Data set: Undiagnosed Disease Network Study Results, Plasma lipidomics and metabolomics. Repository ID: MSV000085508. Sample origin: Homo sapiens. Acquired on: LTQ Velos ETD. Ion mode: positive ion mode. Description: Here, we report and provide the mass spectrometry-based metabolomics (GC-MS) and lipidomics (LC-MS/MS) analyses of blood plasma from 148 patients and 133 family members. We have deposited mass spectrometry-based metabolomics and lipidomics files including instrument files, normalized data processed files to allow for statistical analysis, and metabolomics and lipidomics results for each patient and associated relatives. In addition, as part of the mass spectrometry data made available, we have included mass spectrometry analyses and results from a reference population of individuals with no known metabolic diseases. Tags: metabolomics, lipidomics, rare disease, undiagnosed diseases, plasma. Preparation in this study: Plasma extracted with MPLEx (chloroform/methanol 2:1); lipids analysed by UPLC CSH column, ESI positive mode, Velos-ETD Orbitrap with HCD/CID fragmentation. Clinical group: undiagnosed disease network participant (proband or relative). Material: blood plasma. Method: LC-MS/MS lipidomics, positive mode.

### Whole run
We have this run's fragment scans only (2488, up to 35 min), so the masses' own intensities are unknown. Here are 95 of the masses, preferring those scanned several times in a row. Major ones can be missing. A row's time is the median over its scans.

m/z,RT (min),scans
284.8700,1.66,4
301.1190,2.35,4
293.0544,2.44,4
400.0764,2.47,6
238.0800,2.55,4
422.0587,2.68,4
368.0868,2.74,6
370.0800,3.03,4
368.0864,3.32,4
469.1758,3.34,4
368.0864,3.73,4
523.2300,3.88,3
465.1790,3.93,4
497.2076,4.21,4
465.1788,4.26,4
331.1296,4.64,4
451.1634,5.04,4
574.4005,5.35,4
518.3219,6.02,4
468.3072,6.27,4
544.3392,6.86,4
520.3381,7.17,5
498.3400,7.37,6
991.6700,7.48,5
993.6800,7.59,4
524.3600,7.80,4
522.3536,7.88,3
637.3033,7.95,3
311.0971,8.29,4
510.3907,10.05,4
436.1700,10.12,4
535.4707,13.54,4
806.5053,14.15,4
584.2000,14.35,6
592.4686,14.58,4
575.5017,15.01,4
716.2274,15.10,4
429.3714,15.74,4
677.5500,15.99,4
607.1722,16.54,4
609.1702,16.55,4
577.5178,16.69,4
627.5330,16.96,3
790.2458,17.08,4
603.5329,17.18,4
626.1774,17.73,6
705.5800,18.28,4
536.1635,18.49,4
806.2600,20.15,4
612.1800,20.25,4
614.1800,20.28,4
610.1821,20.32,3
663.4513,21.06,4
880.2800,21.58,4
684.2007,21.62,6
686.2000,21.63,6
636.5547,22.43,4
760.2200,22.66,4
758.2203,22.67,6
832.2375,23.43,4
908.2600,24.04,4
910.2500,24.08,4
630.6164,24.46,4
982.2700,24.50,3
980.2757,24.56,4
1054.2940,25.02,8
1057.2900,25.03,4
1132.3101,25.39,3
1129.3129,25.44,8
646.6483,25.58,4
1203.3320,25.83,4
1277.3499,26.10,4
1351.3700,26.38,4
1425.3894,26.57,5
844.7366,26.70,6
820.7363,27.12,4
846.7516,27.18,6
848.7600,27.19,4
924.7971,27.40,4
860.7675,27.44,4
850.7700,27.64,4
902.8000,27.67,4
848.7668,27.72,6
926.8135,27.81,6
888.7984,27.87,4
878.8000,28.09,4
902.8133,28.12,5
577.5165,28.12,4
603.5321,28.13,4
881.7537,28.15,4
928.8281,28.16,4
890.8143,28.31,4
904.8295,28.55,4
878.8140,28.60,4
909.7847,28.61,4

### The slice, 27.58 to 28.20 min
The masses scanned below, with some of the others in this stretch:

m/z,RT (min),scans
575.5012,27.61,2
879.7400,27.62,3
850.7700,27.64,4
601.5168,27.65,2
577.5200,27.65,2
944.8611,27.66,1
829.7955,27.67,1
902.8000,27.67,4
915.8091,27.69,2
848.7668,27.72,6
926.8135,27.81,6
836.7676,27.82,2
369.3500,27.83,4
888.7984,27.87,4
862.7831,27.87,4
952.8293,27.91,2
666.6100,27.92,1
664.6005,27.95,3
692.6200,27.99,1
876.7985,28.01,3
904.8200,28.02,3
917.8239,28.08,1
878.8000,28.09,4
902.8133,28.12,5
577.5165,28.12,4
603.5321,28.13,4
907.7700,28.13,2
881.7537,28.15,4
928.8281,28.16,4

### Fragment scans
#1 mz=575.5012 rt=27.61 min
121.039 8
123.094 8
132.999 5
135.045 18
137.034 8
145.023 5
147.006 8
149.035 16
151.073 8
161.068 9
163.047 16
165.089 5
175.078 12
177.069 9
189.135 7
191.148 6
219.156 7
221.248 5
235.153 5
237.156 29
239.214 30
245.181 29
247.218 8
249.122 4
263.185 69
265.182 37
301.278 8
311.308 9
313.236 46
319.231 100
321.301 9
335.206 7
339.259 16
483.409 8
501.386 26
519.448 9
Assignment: Ion formula C37H67O4+; adduct and structure open. This scan alone may not settle the call. Much of the strong signal is not assigned to this ion.

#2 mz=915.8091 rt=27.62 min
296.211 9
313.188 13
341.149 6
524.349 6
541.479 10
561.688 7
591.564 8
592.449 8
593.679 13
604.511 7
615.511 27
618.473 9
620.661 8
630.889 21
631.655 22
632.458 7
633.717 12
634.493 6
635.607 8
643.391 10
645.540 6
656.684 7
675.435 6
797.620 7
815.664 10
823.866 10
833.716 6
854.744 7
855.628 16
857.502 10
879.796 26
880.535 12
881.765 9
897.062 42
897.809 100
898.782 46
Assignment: Ion formula probably C57H107N2O6+. This ion alone may not settle the call.

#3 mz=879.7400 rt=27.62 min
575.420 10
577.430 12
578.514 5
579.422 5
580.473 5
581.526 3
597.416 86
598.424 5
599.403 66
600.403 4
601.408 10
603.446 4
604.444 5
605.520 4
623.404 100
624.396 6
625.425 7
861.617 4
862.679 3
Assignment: Ion formula C55H100NaO6+; adduct and structure open. This scan alone may not settle the call.

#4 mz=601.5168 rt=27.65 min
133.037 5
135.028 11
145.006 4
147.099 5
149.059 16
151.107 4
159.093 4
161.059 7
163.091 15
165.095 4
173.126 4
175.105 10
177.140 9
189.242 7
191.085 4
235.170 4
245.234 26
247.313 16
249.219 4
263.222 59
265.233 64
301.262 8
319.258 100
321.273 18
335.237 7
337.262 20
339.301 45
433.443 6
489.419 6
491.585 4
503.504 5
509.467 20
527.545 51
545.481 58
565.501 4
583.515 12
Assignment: Ion formula probably C39H69O4+. This scan alone may not settle the call. Much of the strong signal is not assigned to this ion.

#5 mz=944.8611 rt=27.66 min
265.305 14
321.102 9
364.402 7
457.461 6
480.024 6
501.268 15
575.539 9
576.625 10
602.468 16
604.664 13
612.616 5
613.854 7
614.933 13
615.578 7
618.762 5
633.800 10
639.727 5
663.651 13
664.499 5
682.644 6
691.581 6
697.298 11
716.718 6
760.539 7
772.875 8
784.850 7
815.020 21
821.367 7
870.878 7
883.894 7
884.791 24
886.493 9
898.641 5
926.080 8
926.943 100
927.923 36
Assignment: Ion formula probably C60H114NO6+.

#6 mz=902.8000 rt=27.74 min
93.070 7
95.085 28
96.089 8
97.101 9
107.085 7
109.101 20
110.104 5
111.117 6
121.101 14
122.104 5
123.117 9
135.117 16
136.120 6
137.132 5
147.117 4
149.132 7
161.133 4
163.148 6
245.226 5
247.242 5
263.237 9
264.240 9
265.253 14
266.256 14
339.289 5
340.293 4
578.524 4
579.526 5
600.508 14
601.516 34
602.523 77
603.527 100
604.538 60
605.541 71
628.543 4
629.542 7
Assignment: Fragments with one fitting formula: 163.148 C12H19+, 149.132 C11H17+, 137.132 C10H17+, 135.117 C10H15+, 123.117 C9H15+, 121.101 C9H13+, 111.117 C8H15+, 109.101 C8H13+, 107.085 C8H11+, 97.101 C7H13+, 95.085 C7H11+, 93.070 C7H9+.

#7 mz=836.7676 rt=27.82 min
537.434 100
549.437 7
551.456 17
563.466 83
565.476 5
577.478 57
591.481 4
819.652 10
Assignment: Ion formula C52H102NO6+; adduct and structure open. This scan alone may not settle the call. Much of the strong signal is not assigned to this ion.

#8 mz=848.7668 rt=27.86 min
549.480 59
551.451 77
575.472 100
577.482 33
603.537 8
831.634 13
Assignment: Ion formula C53H102NO6+; adduct and structure open. This scan alone may not settle the call.

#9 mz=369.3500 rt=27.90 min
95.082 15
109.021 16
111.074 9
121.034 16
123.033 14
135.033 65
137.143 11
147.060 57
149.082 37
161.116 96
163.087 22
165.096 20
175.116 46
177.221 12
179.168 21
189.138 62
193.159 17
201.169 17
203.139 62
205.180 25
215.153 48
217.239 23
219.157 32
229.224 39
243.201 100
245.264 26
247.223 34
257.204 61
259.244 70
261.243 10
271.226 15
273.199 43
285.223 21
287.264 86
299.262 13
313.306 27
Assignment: Ion formula probably C27H45+. This scan alone may not settle the call. Much of the strong signal is not assigned to this ion.

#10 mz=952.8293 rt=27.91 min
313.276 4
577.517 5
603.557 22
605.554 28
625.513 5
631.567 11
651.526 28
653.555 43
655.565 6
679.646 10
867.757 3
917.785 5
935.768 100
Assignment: Ion formula C61H110NO6+; adduct and structure open. This scan alone may not settle the call.

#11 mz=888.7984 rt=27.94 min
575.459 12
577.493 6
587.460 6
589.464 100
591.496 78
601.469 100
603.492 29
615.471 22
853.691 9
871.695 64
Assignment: Ion formula probably C56H106NO6+. This scan alone may not settle the call.

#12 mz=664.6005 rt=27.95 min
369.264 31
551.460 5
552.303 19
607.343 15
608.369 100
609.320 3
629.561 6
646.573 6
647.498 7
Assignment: Ion formula probably C45H78NO2+. Much of the strong signal is not assigned to this ion.

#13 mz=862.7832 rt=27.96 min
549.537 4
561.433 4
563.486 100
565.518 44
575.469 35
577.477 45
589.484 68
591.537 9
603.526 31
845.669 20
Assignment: Ion formula C54H104NO6+; adduct and structure open.

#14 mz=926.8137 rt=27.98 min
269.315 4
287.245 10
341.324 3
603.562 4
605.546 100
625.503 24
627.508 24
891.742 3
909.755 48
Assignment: Ion formula C59H108NO6+; adduct and structure open.

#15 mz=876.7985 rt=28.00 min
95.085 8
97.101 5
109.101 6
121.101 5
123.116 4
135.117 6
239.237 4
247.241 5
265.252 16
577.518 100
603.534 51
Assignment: triacylglycerol; TG 52:2; C55H102O6; [M+NH4]+.
Peaks:
- 95.085 = C7H11+
- 97.101 = C7H13+
- 109.101 = C8H13+
- 121.101 = C9H13+
- 123.116 = C9H15+
- 135.117 = C10H15+
- 239.237 = C16H31O+
- 247.241 = C18H31+
- 265.252 = C18H33O+
- 577.518 = C37H69O4+
- 603.534 = C39H71O4+

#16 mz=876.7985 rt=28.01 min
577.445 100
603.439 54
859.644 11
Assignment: Ion formula probably C55H106NO6+. Much of the strong signal is not assigned to this ion.

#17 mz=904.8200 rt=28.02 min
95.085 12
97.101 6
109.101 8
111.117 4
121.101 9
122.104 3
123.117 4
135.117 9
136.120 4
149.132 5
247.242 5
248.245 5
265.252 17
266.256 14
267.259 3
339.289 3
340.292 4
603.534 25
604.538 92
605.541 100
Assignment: Ion formula probably C57H108NO6+. What was isolated is the M+2 isotope of that ion.

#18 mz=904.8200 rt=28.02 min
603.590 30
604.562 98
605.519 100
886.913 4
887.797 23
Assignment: Ion formula probably C57H108NO6+. What was isolated is the M+2 isotope of that ion.

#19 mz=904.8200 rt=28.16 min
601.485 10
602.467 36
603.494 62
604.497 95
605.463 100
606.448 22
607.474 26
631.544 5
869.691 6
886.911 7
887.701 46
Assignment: Ion formula probably C57H108NO6+. What was isolated is the M+2 isotope of that ion.

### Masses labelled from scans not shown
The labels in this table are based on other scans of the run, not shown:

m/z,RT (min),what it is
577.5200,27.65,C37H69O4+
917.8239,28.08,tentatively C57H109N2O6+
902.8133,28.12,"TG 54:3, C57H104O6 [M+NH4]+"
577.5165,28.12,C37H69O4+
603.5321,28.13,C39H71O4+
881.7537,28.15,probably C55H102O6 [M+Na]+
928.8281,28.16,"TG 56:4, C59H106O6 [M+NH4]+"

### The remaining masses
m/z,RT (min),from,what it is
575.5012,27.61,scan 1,probably C37H67O4+ (the spectrum may be mixed)
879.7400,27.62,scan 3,probably C55H100NaO6+
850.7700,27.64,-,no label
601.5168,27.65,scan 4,tentatively C39H69O4+ (the spectrum may be mixed)
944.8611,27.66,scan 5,tentatively C60H114NO6+
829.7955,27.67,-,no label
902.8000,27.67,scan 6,no label
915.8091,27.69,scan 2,tentatively C57H107N2O6+
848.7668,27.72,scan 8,probably C53H102NO6+
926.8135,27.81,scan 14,probably C59H108NO6+
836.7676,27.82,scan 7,probably C52H102NO6+ (the spectrum may be mixed)
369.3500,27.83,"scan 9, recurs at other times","tentatively C27H45+ (the spectrum may be mixed) (perhaps background, or a peak's tail)"
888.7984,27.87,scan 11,tentatively C56H106NO6+
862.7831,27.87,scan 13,probably C54H104NO6+
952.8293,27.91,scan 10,probably C61H110NO6+
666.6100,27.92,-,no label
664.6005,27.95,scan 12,tentatively C45H78NO2+ (the spectrum may be mixed)
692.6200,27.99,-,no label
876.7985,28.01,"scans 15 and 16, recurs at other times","TG 52:2, C55H102O6 [M+NH4]+ (perhaps background, or a peak's tail)"
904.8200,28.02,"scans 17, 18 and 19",perhaps an isotope peak of C57H108NO6+
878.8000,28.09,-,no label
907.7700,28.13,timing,probably [M+Na]+ of the molecule that gives 902.8133 (TG 54:3)

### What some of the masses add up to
- At 28.12 min, 2 masses probably come from one molecule, TG 54:3 (C57H104O6): 902.8133 [M+NH4]+ and 907.7700 [M+Na]+.